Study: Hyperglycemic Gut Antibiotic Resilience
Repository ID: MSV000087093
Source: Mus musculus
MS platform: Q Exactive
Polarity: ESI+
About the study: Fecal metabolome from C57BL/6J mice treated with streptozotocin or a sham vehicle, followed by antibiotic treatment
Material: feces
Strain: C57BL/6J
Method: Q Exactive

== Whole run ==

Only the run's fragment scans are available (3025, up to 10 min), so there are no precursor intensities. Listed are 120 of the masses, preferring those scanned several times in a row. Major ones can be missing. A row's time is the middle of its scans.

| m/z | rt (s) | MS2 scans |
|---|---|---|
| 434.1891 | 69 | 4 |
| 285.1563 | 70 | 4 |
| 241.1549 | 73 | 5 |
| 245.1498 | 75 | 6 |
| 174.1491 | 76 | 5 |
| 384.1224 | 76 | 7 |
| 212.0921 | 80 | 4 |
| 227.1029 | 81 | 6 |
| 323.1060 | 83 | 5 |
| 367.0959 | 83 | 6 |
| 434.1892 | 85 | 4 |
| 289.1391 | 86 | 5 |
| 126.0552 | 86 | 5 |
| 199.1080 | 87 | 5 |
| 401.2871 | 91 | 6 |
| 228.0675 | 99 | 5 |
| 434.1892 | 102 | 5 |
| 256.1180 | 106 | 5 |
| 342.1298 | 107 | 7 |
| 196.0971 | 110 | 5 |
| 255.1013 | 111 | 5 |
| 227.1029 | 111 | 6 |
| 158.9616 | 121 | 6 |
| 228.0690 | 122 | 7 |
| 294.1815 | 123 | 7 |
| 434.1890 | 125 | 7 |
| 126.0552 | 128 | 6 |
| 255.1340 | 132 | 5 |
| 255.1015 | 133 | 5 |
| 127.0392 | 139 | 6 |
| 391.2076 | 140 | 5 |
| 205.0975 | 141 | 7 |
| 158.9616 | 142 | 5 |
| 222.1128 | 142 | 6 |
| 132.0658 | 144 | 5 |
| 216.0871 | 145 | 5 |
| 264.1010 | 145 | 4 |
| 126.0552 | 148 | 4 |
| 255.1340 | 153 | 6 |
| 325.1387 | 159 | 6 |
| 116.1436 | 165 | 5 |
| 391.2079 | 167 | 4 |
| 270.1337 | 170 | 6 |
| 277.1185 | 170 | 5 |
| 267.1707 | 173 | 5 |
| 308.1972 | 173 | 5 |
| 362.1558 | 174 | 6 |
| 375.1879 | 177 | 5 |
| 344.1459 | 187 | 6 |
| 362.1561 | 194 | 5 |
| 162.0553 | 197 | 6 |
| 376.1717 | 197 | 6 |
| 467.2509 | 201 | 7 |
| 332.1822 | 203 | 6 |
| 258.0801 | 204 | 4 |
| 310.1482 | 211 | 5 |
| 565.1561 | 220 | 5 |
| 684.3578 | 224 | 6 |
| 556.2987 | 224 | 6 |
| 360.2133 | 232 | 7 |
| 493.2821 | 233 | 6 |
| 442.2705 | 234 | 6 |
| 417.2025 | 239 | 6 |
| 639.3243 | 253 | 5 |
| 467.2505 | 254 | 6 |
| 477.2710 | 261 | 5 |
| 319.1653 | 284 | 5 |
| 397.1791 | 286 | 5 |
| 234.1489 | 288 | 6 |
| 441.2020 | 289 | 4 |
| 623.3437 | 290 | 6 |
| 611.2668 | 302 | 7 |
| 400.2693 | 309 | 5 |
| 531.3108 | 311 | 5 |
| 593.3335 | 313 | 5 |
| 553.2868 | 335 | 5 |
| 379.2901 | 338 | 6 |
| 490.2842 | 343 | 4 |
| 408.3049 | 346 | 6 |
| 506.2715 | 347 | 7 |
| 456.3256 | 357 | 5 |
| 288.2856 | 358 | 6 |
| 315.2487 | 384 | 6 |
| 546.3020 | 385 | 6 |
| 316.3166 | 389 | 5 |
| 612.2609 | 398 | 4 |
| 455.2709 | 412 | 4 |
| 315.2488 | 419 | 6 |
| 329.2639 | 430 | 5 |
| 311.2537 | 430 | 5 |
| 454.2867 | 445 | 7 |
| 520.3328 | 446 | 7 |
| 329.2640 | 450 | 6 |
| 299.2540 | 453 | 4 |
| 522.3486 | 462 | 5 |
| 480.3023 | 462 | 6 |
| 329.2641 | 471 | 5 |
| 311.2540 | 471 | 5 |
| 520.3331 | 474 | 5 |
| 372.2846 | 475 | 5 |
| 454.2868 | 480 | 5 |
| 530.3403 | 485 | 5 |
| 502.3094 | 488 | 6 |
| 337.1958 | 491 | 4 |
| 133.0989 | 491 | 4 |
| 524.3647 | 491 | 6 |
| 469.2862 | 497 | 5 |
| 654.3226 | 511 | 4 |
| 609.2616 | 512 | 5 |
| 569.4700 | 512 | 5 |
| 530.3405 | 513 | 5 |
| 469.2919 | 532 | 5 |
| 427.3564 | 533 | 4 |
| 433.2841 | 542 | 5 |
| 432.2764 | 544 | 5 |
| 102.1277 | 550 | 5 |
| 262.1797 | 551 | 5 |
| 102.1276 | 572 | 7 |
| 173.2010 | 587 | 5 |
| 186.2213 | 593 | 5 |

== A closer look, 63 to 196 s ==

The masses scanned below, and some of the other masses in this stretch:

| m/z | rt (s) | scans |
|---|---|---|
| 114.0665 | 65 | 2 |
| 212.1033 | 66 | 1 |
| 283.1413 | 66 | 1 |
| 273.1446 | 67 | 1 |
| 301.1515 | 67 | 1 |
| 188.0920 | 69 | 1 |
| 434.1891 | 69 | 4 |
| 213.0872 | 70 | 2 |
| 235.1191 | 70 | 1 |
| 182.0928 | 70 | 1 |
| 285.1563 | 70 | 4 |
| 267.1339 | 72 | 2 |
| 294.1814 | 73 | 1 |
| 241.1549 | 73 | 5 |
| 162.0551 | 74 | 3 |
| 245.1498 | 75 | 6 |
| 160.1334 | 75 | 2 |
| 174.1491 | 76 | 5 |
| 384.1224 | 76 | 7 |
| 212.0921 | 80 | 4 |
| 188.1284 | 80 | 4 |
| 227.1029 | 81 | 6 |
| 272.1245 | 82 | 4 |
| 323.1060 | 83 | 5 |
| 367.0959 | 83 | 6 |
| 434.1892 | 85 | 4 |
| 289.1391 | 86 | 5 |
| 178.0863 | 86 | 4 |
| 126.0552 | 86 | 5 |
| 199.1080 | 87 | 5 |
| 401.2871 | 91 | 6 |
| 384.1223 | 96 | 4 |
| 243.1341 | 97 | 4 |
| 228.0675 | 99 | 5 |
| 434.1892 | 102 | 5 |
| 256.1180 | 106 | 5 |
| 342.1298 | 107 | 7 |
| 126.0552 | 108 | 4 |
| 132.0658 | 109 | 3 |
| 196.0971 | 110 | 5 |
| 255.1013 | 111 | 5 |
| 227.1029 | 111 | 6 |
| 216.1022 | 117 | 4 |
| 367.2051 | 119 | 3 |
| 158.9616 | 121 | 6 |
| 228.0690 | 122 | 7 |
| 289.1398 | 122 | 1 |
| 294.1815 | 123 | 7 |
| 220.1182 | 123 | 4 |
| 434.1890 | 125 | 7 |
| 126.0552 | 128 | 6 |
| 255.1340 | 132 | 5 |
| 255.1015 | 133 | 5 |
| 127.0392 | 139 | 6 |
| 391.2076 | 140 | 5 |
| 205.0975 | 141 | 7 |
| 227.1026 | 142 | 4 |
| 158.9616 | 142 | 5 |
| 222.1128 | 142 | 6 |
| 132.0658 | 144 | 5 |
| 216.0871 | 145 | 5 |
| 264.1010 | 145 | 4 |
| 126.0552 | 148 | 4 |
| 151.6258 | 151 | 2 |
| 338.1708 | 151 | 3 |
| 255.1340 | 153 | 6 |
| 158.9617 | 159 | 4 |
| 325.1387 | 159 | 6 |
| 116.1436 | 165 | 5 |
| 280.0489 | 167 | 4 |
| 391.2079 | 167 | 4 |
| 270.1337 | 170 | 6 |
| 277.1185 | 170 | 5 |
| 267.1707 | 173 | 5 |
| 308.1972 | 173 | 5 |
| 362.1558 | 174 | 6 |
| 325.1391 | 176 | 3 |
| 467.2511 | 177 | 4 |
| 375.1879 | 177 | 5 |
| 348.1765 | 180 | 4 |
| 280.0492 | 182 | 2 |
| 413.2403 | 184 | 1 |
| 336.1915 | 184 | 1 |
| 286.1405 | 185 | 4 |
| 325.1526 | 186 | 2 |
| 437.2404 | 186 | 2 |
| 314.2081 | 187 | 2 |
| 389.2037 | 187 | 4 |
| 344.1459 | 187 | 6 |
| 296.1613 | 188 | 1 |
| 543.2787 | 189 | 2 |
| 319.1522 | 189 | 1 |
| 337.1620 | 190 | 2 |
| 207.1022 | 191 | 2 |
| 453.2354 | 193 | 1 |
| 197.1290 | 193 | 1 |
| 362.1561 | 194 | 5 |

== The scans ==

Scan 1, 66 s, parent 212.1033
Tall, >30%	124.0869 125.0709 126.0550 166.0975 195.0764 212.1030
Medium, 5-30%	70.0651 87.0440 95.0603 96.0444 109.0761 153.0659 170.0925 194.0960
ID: The ion is C9H14N3O3+. A better scan would help confirm this. Confidence 0.97.
Peak assignments: m/z 212.1030 C9H14N3O3+ (precursor) | m/z 195.0764 C9H11N2O3+ (NH3 lost) | m/z 170.0925 C7H12N3O2+ (C2H2O lost) | m/z 166.0975 C8H12N3O+ (CH2O2 lost) | m/z 153.0659 C7H9N2O2+ (C2H5NO lost) | m/z 126.0550 C6H8NO2+ (C3H6N2O lost) | m/z 125.0709 C6H9N2O+ (C3H5NO2 lost) | m/z 124.0869 C6H10N3+ (C3H4O3 lost) | m/z 109.0761 C6H9N2+ | m/z 96.0444 C5H6NO+ | m/z 95.0603 C5H7N2+ | m/z 87.0440 C4H7O2+ | m/z 70.0651 C4H8N+

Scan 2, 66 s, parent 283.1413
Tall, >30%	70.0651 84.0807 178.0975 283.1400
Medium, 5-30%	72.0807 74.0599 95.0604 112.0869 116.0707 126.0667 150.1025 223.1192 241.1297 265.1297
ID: Best ion formula, uncertain: C12H19N4O4+. Confidence 0.74.
Peak assignments: m/z 283.1400 C12H19N4O4+ (precursor) | m/z 265.1297 C12H17N4O3+ (H2O lost) | m/z 241.1297 C10H17N4O3+ (C2H2O lost) | m/z 223.1192 C10H15N4O2+ (C2H4O2 lost) | m/z 178.0975 C9H12N3O+ | m/z 150.1025 C8H12N3+ | m/z 126.0667 C5H8N3O+ | m/z 116.0707 C5H10NO2+ | m/z 112.0869 C5H10N3+ | m/z 95.0604 C5H7N2+ | m/z 84.0807 C5H10N+ | m/z 74.0599 C3H8NO+ | m/z 72.0807 C4H10N+ | m/z 70.0651 C4H8N+

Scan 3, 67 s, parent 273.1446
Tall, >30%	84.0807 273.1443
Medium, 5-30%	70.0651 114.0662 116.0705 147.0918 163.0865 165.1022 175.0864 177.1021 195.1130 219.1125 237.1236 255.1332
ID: Best ion formula, uncertain: C12H21N2O5+. Confidence 0.88.
Peak assignments: m/z 273.1443 C12H21N2O5+ (precursor) | m/z 255.1332 C12H19N2O4+ (H2O lost) | m/z 237.1236 C12H17N2O3+ (2 H2O lost) | m/z 219.1125 C12H15N2O2+ (3 H2O lost) | m/z 195.1130 C10H15N2O2+ (C2H6O3 lost) | m/z 177.1021 C10H13N2O+ | m/z 175.0864 C10H11N2O+ | m/z 165.1022 C9H13N2O+ | m/z 163.0865 C9H11N2O+ | m/z 147.0918 C9H11N2+ | m/z 84.0807 C5H10N+ | m/z 70.0651 C4H8N+

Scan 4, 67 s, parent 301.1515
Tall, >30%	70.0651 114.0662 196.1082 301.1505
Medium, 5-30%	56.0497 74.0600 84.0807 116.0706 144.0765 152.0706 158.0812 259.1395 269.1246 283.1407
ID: Best ion formula, uncertain: C12H21N4O5+. Confidence 0.72.
Peak assignments: m/z 301.1505 C12H21N4O5+ (precursor) | m/z 283.1407 C12H19N4O4+ (H2O lost) | m/z 269.1246 C11H17N4O4+ (CH4O lost) | m/z 259.1395 C10H19N4O4+ (C2H2O lost) | m/z 196.1082 C9H14N3O2+ | m/z 158.0812 C7H12NO3+ | m/z 152.0706 C8H10NO2+ | m/z 144.0765 C5H10N3O2+ | m/z 114.0662 C4H8N3O+ | m/z 84.0807 C5H10N+ | m/z 74.0600 C3H8NO+ | m/z 70.0651 C4H8N+ | m/z 56.0497 C3H6N+

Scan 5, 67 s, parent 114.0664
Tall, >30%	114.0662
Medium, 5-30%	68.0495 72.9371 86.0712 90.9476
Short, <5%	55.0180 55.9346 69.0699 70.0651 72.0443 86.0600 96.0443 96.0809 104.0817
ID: Best ion formula, uncertain: C4H8N3O+.

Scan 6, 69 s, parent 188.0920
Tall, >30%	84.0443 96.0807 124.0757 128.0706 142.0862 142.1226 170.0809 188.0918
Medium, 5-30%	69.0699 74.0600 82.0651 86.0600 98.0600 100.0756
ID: The ion is C8H14NO4+. Confidence 0.98.
Peak assignments: m/z 188.0918 C8H14NO4+ (precursor) | m/z 170.0809 C8H12NO3+ (H2O lost) | m/z 142.0862 C7H12NO2+ (CH2O2 lost) | m/z 128.0706 C6H10NO2+ (C2H4O2 lost) | m/z 124.0757 C7H10NO+ (CH2O2 + H2O lost) | m/z 100.0756 C5H10NO+ (C3H4O3 lost) | m/z 98.0600 C5H8NO+ (C3H6O3 lost) | m/z 96.0807 C6H10N+ (C2H4O4 lost) | m/z 86.0600 C4H8NO+ | m/z 84.0443 C4H6NO+ | m/z 82.0651 C5H8N+ | m/z 74.0600 C3H8NO+ | m/z 69.0699 C5H9+
Chance of each structure for C8H15NO5 [M+H-H2O]+: CCC(NC(C(=O)O)C(C)O)C(=O)O (16%) | something else (84%)

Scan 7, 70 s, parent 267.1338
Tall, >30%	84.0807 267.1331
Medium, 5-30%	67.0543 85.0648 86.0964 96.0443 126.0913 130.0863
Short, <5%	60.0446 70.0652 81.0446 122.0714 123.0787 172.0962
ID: Ion C13H19N2O4+, likely [M+H]+ of C13H18N2O4; structure open. Confidence 0.71. Likely class: Carboxylic acids and derivatives.
Peak assignments: m/z 267.1331 C13H19N2O4+ (precursor) | m/z 172.0962 C8H14NO3+ (C5H5NO lost) | m/z 130.0863 C6H12NO2+ | m/z 126.0913 C7H12NO+ | m/z 96.0443 C5H6NO+ | m/z 86.0964 C5H12N+ | m/z 85.0648 C5H9O+ | m/z 84.0807 C5H10N+ | m/z 81.0446 C4H5N2+ | m/z 70.0652 C4H8N+ | m/z 67.0543 C5H7+ | m/z 60.0446 C2H6NO+
Chance of each structure for C13H18N2O4 [M+H]+: CC(=O)NC(CCCCn1ccc(=O)cc1)C(=O)O (in silico) (12%) | CC(=O)NC(CCCC[n+]1cccc(O)c1)C(=O)[O-] (in silico) (3%) | something else (85%)

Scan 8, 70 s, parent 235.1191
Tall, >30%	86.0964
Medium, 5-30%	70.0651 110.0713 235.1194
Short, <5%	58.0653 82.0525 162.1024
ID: [M+H]+ of C11H14N4O2, probably Cyclo(his-pro), O=C1C(Cc2cnc[nH]2)N=C(O)C2CCCN12. Confidence 0.83. Likely class: Carboxylic acids and derivatives.
Peak assignments: m/z 235.1194 C11H15N4O2+ (precursor) | m/z 110.0713 C5H8N3+ histidine immonium | m/z 86.0964 C5H12N+ | m/z 70.0651 C4H8N+ pyrrolinium (proline/pyrrolidine immonium)
Chance of each structure for C11H14N4O2 [M+H]+: Cyclo(his-pro), O=C1C(Cc2cnc[nH]2)N=C(O)C2CCCN12 (83%) | O=C1NC(Cc2ncc[nH]2)C(=O)N2CCCC12 (4%) | something else (13%)

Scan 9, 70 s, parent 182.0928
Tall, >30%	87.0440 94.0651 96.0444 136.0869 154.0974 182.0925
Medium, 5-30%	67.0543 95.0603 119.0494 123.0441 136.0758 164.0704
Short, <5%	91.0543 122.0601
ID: Ion C8H12N3O2+, likely [M+H]+ of C8H11N3O2; structure open. Confidence 0.81.
Peak assignments: m/z 182.0925 C8H12N3O2+ (precursor) | m/z 154.0974 C7H12N3O+ (CO lost) | m/z 136.0869 C7H10N3+ (CH2O2 lost) | m/z 123.0441 C7H7O2+ (CH5N3 lost) | m/z 122.0601 C7H8NO+ (CH4N2O lost) | m/z 96.0444 C5H6NO+ (C3H6N2O lost) | m/z 95.0603 C5H7N2+ (C3H5NO2 lost) | m/z 94.0651 C6H8N+ (C2H4N2O2 lost) | m/z 91.0543 C7H7+ (CH5N3O2 lost) | m/z 87.0440 C4H7O2+ (C4H5N3 lost) | m/z 67.0543 C5H7+
Chance of each structure for C8H11N3O2 [M+H]+: CC(=O)C(=O)NCCc1cnc[nH]1 (in silico) (11%) | something else (89%)

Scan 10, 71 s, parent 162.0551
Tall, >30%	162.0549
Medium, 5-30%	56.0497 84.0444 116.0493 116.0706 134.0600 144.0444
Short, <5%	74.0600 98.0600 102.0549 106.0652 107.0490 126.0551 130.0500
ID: The ion is C9H8NO2+.

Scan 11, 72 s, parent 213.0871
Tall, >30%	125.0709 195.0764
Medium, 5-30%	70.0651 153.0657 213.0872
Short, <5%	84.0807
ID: [M+H]+ of C9H12N2O4; a weak lead is O=C(O)CC1NC(=O)C2CCCN2C1=O or something close to it. Confidence 0.57. Likely class: Carboxylic acids and derivatives.
Peak assignments: m/z 213.0872 C9H13N2O4+ (precursor) | m/z 195.0764 C9H11N2O3+ (H2O lost) | m/z 153.0657 C7H9N2O2+ (C2H4O2 lost) | m/z 125.0709 C6H9N2O+ (C3H4O3 lost) | m/z 84.0807 C5H10N+ | m/z 70.0651 C4H8N+

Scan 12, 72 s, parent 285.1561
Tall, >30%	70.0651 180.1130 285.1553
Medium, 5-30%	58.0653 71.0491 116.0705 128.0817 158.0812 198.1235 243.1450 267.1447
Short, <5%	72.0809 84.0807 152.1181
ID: Ion C12H21N4O4+, likely [M+H]+ of C12H20N4O4; structure open. Confidence 0.81. Likely class: Carboxylic acids and derivatives.
Peak assignments: m/z 285.1553 C12H21N4O4+ (precursor) | m/z 267.1447 C12H19N4O3+ (H2O lost) | m/z 243.1450 C10H19N4O3+ (C2H2O lost) | m/z 198.1235 C9H16N3O2+ (C3H5NO2 lost) | m/z 180.1130 C9H14N3O+ | m/z 158.0812 C7H12NO3+ | m/z 152.1181 C8H14N3+ | m/z 128.0817 C5H10N3O+ | m/z 116.0705 C5H10NO2+ | m/z 84.0807 C5H10N+ | m/z 72.0809 C4H10N+ | m/z 71.0491 C4H7O+ | m/z 70.0651 C4H8N+ | m/z 58.0653 C3H8N+
Chance of each structure for C12H20N4O4 [M+H]+: CC(=O)NC(CCCN=C1NC(=O)C(C)N1C)C(=O)O (in silico) (13%) | something else (87%)

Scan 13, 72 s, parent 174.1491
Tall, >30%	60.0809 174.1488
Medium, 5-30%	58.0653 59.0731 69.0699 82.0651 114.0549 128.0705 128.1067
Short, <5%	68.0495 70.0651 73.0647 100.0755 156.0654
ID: Ion C9H20NO2+, likely [M+H]+ of C9H19NO2; structure open. Confidence 0.71.
Peak assignments: m/z 174.1488 C9H20NO2+ (precursor) | m/z 128.1067 C7H14NO+ (C2H6O lost) | m/z 100.0755 C5H10NO+ (C4H10O lost) | m/z 82.0651 C5H8N+ | m/z 73.0647 C4H9O+ | m/z 70.0651 C4H8N+ | m/z 69.0699 C5H9+ | m/z 68.0495 C4H6N+ | m/z 60.0809 C3H10N+ | m/z 58.0653 C3H8N+
Chance of each structure for C9H19NO2 [M+H]+: 3-methyl-2-(trimethylammonio)pentanoate, CCC(C)C(C(=O)[O-])[N+](C)(C)C (17%) | [(1S)-1-carboxy-3-methylbutyl]-trimethylazanium, CC(C)CC(C(=O)[O-])[N+](C)(C)C (11%) | something else (72%)

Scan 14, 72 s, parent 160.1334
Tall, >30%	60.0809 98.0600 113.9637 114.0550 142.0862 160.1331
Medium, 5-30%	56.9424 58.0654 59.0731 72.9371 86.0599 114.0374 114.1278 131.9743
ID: Best ion formula, uncertain: C8H18NO2+.

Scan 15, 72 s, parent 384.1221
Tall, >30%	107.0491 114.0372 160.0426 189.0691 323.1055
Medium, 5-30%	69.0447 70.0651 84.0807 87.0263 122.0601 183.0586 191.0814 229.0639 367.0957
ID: [M+H]+ of C16H21N3O6S; a weak lead is amoxicilloic acid, CC1(C)SC(C(NC(=O)C(N)c2ccc(O)cc2)C(=O)O)NC1C(=O)O or something close to it. Confidence 0.50. Likely class: Carboxylic acids and derivatives.
Peak assignments: m/z 367.0957 C16H19N2O6S+ (NH3 lost) | m/z 323.1055 C15H19N2O4S+ (CH3NO2 lost) | m/z 229.0639 C9H13N2O3S+ | m/z 191.0814 C10H11N2O2+ | m/z 183.0586 C8H11N2OS+ | m/z 160.0426 C6H10NO2S+ | m/z 122.0601 C7H8NO+ | m/z 114.0372 C5H8NS+ | m/z 107.0491 C7H7O+ | m/z 87.0263 C4H7S+ | m/z 84.0807 C5H10N+ | m/z 70.0651 C4H8N+ | m/z 69.0447 C3H5N2+

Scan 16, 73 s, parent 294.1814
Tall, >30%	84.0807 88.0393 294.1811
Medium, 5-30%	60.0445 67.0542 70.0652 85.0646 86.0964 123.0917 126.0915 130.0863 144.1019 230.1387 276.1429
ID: Best ion formula, uncertain: C15H24N3O3+. Confidence 0.55.
Peak assignments: m/z 294.1811 C15H24N3O3+ (precursor) | m/z 144.1019 C7H14NO2+ | m/z 130.0863 C6H12NO2+ | m/z 126.0915 C7H12NO+ | m/z 123.0917 C7H11N2+ | m/z 88.0393 C3H6NO2+ | m/z 86.0964 C5H12N+ | m/z 85.0646 C5H9O+ | m/z 84.0807 C5H10N+ | m/z 70.0652 C4H8N+ | m/z 67.0542 C5H7+ | m/z 60.0445 C2H6NO+

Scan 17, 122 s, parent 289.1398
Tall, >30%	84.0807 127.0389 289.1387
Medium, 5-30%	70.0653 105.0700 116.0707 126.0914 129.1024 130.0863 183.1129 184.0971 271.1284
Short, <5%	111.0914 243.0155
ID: Ion C12H21N2O6+, likely [M+H]+ of C12H20N2O6; structure open. Confidence 0.70.
Peak assignments: m/z 289.1387 C12H21N2O6+ (precursor) | m/z 271.1284 C12H19N2O5+ (H2O lost) | m/z 184.0971 C9H14NO3+ | m/z 183.1129 C9H15N2O2+ | m/z 130.0863 C6H12NO2+ | m/z 129.1024 C6H13N2O+ | m/z 127.0389 C6H7O3+ | m/z 126.0914 C7H12NO+ | m/z 116.0707 C5H10NO2+ | m/z 105.0700 C8H9+ | m/z 84.0807 C5H10N+ | m/z 70.0653 C4H8N+
Chance of each structure for C12H20N2O6 [M+H]+: NCCCCC(NC(=O)CCCC(=O)C(=O)O)C(=O)O (in silico) (9%) | CC(=O)NCCCC(NC(=O)CCCC(=O)O)C(=O)O (in silico) (3%) | something else (88%)

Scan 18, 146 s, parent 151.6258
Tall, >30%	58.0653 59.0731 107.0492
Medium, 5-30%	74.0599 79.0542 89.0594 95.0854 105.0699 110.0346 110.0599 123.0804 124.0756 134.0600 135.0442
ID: Unassigned.

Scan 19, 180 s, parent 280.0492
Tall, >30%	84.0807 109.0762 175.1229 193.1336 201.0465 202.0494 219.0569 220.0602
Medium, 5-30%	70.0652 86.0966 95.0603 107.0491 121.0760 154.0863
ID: Fragments with one fitting formula: 121.0760 C7H9N2+, 109.0762 C6H9N2+, 95.0603 C5H7N2+, 86.0966 C5H12N+, 84.0807 C5H10N+, 70.0652 C4H8N+. Possible markers: 86.0966 (leucine or isoleucine immonium), 84.0807 (lysine or pipecolate immonium), 70.0652 (proline immonium).

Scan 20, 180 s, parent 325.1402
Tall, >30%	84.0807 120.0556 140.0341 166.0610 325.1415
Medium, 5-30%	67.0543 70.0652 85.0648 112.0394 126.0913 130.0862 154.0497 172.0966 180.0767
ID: Fragments with one fitting formula: 140.0341 C6H6NO3+, 112.0394 C5H6NO2+, 84.0807 C5H10N+, 70.0652 C4H8N+, 67.0543 C5H7+. Possible markers: 84.0807 (lysine or pipecolate immonium).

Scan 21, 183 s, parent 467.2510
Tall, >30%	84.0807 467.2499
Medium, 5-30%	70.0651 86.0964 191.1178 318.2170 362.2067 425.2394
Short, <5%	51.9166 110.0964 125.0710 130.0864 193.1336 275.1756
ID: Best ion formula, uncertain: C22H35N4O7+. Confidence 0.66. Likely class: Carboxylic acids and derivatives.
Peak assignments: m/z 467.2499 C22H35N4O7+ (precursor) | m/z 425.2394 C20H33N4O6+ (C2H2O lost) | m/z 362.2067 C19H28N3O4+ | m/z 318.2170 C18H28N3O2+ | m/z 275.1756 C16H23N2O2+ | m/z 193.1336 C11H17N2O+ | m/z 191.1178 C11H15N2O+ | m/z 130.0864 C6H12NO2+ | m/z 125.0710 C6H9N2O+ | m/z 110.0964 C7H12N+ | m/z 86.0964 C5H12N+ | m/z 84.0807 C5H10N+ | m/z 70.0651 C4H8N+
Chance of each structure for C22H34N4O7 [M+H]+: CC(=O)NC(CCCCN=c1ccn(CCCCC(NC(C)=O)C(=O)O)c(C)c1O)C(=O)O (11%) | something else (89%)

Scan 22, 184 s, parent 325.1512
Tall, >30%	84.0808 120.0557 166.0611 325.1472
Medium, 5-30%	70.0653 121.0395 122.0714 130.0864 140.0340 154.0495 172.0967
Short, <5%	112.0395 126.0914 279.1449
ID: Best ion formula, uncertain: C14H21N4O5+. Confidence 0.51.
Peak assignments: m/z 325.1472 C14H21N4O5+ (precursor) | m/z 279.1449 C13H19N4O3+ (CH2O2 lost) | m/z 172.0967 C8H14NO3+ | m/z 166.0611 C7H8N3O2+ | m/z 154.0495 C7H8NO3+ | m/z 140.0340 C6H6NO3+ | m/z 130.0864 C6H12NO2+ | m/z 126.0914 C7H12NO+ | m/z 122.0714 C6H8N3+ | m/z 121.0395 C6H5N2O+ | m/z 120.0557 C6H6N3+ | m/z 84.0808 C5H10N+ | m/z 70.0653 C4H8N+

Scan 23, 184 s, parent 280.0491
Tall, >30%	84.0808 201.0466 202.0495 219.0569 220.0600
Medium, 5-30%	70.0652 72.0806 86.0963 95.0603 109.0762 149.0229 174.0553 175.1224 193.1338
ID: Fragments with one fitting formula: 109.0762 C6H9N2+, 95.0603 C5H7N2+, 86.0963 C5H12N+, 84.0808 C5H10N+, 72.0806 C4H10N+, 70.0652 C4H8N+. Possible markers: 86.0963 (leucine or isoleucine immonium), 84.0808 (lysine or pipecolate immonium), 70.0652 (proline immonium).

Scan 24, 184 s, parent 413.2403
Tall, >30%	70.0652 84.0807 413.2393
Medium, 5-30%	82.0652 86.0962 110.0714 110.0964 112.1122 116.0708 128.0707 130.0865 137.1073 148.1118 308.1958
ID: Best ion formula, uncertain: C19H33N4O6+. Confidence 0.50.
Peak assignments: m/z 413.2393 C19H33N4O6+ (precursor) | m/z 308.1958 C16H26N3O3+ | m/z 148.1118 C10H14N+ | m/z 137.1073 C8H13N2+ | m/z 130.0865 C6H12NO2+ | m/z 128.0707 C6H10NO2+ | m/z 116.0708 C5H10NO2+ | m/z 112.1122 C7H14N+ | m/z 110.0964 C7H12N+ | m/z 110.0714 C5H8N3+ | m/z 86.0962 C5H12N+ | m/z 84.0807 C5H10N+ | m/z 82.0652 C5H8N+ | m/z 70.0652 C4H8N+

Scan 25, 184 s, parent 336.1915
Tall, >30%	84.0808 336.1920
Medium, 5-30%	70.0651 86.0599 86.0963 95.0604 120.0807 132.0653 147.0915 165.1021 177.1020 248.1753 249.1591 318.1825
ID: Best ion formula, uncertain: C17H26N3O4+. A better scan would help confirm this. Confidence 0.76.
Peak assignments: m/z 336.1920 C17H26N3O4+ (precursor) | m/z 318.1825 C17H24N3O3+ (H2O lost) | m/z 249.1591 C14H21N2O2+ (C3H5NO2 lost) | m/z 248.1753 C14H22N3O+ (C3H4O3 lost) | m/z 177.1020 C10H13N2O+ | m/z 165.1021 C9H13N2O+ | m/z 147.0915 C9H11N2+ | m/z 132.0653 C5H10NO3+ | m/z 120.0807 C8H10N+ | m/z 95.0604 C5H7N2+ | m/z 86.0963 C5H12N+ | m/z 86.0599 C4H8NO+ | m/z 84.0808 C5H10N+ | m/z 70.0651 C4H8N+

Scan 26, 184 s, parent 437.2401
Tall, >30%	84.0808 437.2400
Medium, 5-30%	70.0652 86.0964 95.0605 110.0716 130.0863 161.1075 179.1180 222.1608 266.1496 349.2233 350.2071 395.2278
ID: Losses from the precursor: C2H2O to 395.2278. Fragments with one fitting formula: 161.1075 C10H13N2+, 95.0605 C5H7N2+, 86.0964 C5H12N+, 84.0808 C5H10N+, 70.0652 C4H8N+. Possible markers: 86.0964 (leucine or isoleucine immonium), 84.0808 (lysine or pipecolate immonium), 70.0652 (proline immonium). Ranked ion formulas (unconfirmed): C21H33N4O6+, score 0.25.

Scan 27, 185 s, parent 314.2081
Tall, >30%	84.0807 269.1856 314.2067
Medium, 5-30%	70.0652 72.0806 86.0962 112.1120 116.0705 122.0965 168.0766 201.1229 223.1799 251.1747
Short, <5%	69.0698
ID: Best ion formula, uncertain: C15H28N3O4+. The call may need more than this one scan. Confidence 0.80.
Peak assignments: m/z 314.2067 C15H28N3O4+ (precursor) | m/z 269.1856 C14H25N2O3+ (CH3NO lost) | m/z 251.1747 C14H23N2O2+ (CH5NO2 lost) | m/z 223.1799 C13H23N2O+ (C2H5NO3 lost) | m/z 201.1229 C9H17N2O3+ | m/z 168.0766 C7H10N3O2+ | m/z 122.0965 C8H12N+ | m/z 116.0705 C5H10NO2+ | m/z 112.1120 C7H14N+ | m/z 86.0962 C5H12N+ | m/z 84.0807 C5H10N+ | m/z 72.0806 C4H10N+ | m/z 70.0652 C4H8N+ | m/z 69.0698 C5H9+
Chance of each structure for C15H27N3O4 [M+H]+: Val-Val-Pro, CC(C)C(N)C(=O)NC(C(=O)N1CCCC1C(=O)O)C(C)C (32%) | something else (68%)

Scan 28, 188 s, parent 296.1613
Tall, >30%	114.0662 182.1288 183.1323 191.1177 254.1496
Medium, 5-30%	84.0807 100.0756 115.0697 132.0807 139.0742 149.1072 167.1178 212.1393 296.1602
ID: Losses from the precursor: C2H2O to 254.1496. Fragments with one fitting formula: 149.1072 C9H13N2+, 132.0807 C9H10N+, 84.0807 C5H10N+. Possible markers: 84.0807 (lysine or pipecolate immonium).

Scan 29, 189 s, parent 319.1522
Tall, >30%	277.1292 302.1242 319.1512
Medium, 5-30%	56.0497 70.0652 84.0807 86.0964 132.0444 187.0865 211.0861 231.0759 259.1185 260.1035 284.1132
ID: Losses from the precursor: NH3 to 302.1242. Fragments with one fitting formula: 86.0964 C5H12N+, 84.0807 C5H10N+, 70.0652 C4H8N+, 56.0497 C3H6N+. Possible markers: 86.0964 (leucine or isoleucine immonium), 84.0807 (lysine or pipecolate immonium). Ranked ion formulas (unconfirmed): C13H23N2O7+, score 0.38.

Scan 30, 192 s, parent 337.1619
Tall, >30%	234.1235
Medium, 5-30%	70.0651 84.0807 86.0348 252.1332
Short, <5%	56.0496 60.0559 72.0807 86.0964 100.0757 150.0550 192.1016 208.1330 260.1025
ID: Fragments with one fitting formula: 84.0807 C5H10N+, 70.0651 C4H8N+. Possible markers: 84.0807 (lysine or pipecolate immonium).

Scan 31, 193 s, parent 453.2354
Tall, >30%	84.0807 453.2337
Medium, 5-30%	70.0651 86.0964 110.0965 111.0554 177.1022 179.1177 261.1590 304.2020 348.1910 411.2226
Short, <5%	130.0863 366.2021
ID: Losses from the precursor: C2H2O to 411.2226. Fragments with one fitting formula: 111.0554 C5H7N2O+, 110.0965 C7H12N+, 86.0964 C5H12N+, 84.0807 C5H10N+, 70.0651 C4H8N+. Possible markers: 86.0964 (leucine or isoleucine immonium), 84.0807 (lysine or pipecolate immonium), 70.0651 (proline immonium).

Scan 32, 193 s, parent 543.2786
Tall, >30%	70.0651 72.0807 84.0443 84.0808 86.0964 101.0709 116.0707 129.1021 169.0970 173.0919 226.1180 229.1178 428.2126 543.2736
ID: Ion C23H39N6O9+, likely [M+H]+ of C23H38N6O9; structure open. Confidence 0.85.
Peak assignments: m/z 543.2736 C23H39N6O9+ (precursor) | m/z 428.2126 C18H30N5O7+ | m/z 229.1178 C10H17N2O4+ | m/z 226.1180 C10H16N3O3+ | m/z 173.0919 C7H13N2O3+ | m/z 169.0970 C8H13N2O2+ | m/z 129.1021 C6H13N2O+ | m/z 116.0707 C5H10NO2+ | m/z 101.0709 C4H9N2O+ | m/z 86.0964 C5H12N+ | m/z 84.0808 C5H10N+ | m/z 84.0443 C4H6NO+ | m/z 72.0807 C4H10N+ | m/z 70.0651 C4H8N+
Chance of each structure for C23H38N6O9 [M+H]+: CC(NC(=O)C(CCC(=O)O)NC(=O)C(N)C(C)C)C(=O)NC(CCC(N)=O)C(=O)N1CCCC1C(=O)O (in silico) (19%) | something else (81%)

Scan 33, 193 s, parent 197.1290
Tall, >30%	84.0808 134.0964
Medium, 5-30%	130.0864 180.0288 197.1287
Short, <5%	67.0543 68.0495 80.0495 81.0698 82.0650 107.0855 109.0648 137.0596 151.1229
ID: [M+H]+ of C10H16N2O2; best candidate, uncertain: alpha-Amino-1H-pyrrole-1-hexanoic acid, NC(CCCCn1cccc1)C(=O)O. Confidence 0.62. Likely class: Carboxylic acids and derivatives.
Peak assignments: m/z 197.1287 C10H17N2O2+ (precursor) | m/z 137.0596 C8H9O2+ (C2H8N2 lost) | m/z 134.0964 C9H12N+ (CH5NO2 lost) | m/z 130.0864 C6H12NO2+ (C4H5N lost) | m/z 84.0808 C5H10N+ | m/z 81.0698 C6H9+ | m/z 80.0495 C5H6N+
Chance of each structure for C10H16N2O2 [M+H]+: alpha-Amino-1H-pyrrole-1-hexanoic acid, NC(CCCCn1cccc1)C(=O)O (62%) | Amyclenomycin, NC1C=CC(CCC(N)C(=O)O)C=C1 (3%) | something else (35%)

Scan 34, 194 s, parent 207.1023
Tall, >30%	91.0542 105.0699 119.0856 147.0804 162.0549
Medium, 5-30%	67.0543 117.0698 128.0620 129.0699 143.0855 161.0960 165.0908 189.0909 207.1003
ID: The ion is C12H15O3+. Confidence 1.00.
Peak assignments: m/z 207.1003 C12H15O3+ (precursor) | m/z 189.0909 C12H13O2+ (H2O lost) | m/z 165.0908 C10H13O2+ (C2H2O lost) | m/z 161.0960 C11H13O+ (CH2O2 lost) | m/z 147.0804 C10H11O+ (C2H4O2 lost) | m/z 143.0855 C11H11+ (CH2O2 + H2O lost) | m/z 129.0699 C10H9+ (C2H6O3 lost) | m/z 119.0856 C9H11+ (C3H4O3 lost) | m/z 117.0698 C9H9+ (C3H6O3 lost) | m/z 105.0699 C8H9+ | m/z 91.0542 C7H7+ | m/z 67.0543 C5H7+

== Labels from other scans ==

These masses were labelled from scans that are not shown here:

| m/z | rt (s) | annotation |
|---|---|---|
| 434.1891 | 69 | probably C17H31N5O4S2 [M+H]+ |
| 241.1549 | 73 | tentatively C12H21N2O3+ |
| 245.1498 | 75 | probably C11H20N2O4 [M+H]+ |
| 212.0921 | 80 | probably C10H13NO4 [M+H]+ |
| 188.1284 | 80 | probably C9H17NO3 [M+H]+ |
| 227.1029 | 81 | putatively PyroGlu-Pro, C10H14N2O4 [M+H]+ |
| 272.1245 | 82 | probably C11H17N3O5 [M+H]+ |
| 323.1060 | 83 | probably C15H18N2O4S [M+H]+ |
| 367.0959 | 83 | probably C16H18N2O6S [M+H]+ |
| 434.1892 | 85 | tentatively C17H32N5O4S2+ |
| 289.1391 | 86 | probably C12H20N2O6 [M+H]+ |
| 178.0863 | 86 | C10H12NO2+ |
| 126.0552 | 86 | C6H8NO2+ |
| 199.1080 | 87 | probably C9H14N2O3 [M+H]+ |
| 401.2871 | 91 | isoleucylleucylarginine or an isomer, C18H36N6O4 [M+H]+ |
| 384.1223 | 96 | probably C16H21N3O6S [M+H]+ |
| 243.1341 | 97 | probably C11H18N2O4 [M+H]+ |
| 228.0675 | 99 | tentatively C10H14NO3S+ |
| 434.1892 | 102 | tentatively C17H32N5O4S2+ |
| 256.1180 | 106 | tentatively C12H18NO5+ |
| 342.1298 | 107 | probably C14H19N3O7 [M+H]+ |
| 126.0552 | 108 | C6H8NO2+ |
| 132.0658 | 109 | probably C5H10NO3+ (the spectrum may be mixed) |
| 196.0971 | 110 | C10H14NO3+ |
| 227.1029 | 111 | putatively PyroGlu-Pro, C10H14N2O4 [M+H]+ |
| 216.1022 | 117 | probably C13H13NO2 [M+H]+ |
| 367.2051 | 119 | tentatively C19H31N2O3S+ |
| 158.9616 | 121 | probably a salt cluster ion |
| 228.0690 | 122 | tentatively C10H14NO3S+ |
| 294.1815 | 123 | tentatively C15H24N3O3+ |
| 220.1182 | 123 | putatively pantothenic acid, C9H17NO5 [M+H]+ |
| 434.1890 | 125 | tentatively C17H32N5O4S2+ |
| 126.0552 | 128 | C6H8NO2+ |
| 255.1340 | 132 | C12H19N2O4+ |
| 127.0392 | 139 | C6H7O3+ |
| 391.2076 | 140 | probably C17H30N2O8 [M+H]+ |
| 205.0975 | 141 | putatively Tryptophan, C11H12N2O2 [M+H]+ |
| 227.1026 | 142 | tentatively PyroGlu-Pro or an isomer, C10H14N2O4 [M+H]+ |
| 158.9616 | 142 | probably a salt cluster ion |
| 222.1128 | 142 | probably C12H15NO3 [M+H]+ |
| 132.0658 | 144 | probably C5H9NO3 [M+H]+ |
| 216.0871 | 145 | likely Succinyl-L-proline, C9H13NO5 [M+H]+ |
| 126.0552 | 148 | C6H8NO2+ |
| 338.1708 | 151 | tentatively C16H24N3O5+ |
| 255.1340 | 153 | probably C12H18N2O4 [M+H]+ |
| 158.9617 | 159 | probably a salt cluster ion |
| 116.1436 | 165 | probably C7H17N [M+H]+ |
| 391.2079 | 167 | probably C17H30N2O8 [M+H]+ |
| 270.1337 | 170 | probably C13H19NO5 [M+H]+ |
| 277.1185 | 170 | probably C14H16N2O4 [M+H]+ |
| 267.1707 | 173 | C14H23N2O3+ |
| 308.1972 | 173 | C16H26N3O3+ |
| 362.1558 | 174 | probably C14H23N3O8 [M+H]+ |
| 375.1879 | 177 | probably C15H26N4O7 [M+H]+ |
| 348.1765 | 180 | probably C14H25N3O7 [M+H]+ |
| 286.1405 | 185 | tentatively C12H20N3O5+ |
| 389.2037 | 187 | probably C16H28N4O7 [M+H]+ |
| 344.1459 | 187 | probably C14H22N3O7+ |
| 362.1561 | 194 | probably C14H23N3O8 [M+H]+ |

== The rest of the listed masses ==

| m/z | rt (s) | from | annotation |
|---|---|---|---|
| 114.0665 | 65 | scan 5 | tentatively C4H8N3O+ |
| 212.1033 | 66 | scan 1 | probably C9H14N3O3+ |
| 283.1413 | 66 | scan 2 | tentatively C12H19N4O4+ |
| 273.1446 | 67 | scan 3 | tentatively C12H21N2O5+ |
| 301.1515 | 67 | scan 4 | tentatively C12H21N4O5+ |
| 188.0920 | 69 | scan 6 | C8H14NO4+ |
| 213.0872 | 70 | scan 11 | tentatively O=C(O)CC1NC(=O)C2CCCN2C1=O or an isomer, C9H12N2O4 [M+H]+ |
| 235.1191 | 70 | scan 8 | likely Cyclo(his-pro), C11H14N4O2 [M+H]+ |
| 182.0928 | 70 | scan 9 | probably C8H11N3O2 [M+H]+ |
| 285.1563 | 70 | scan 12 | probably C12H20N4O4 [M+H]+ |
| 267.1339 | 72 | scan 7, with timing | probably C13H18N2O4 [M+H]+, though it may just be [M+Na]+ of the molecule that gives 245.1498 (C11H20N2O4) |
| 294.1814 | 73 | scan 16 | tentatively C15H24N3O3+ |
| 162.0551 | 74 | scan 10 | probably C9H8NO2+ |
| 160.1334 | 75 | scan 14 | tentatively C8H18NO2+ |
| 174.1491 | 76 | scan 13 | probably C9H19NO2 [M+H]+ |
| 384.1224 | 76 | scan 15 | tentatively amoxicilloic acid or an isomer, C16H21N3O6S [M+H]+ |
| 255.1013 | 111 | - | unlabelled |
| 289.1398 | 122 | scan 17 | probably C12H20N2O6 [M+H]+ |
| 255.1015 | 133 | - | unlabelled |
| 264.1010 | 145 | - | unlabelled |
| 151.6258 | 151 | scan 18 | unlabelled |
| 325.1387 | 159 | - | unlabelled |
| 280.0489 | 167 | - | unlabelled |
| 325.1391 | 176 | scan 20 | unlabelled |
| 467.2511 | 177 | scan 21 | tentatively C22H35N4O7+ |
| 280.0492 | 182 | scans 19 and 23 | unlabelled |
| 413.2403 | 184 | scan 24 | tentatively C19H33N4O6+ |
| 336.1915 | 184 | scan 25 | tentatively C17H26N3O4+ |
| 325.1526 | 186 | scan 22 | tentatively C14H21N4O5+ |
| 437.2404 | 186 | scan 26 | unlabelled |
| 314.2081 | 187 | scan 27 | tentatively C15H28N3O4+ |
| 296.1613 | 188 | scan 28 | unlabelled |
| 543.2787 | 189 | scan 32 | probably C23H38N6O9 [M+H]+ |
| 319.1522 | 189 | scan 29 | unlabelled |
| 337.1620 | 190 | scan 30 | unlabelled |
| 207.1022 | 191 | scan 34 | C12H15O3+ |
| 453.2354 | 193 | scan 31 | unlabelled |
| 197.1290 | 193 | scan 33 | tentatively alpha-Amino-1H-pyrrole-1-hexanoic acid, C10H16N2O2 [M+H]+ |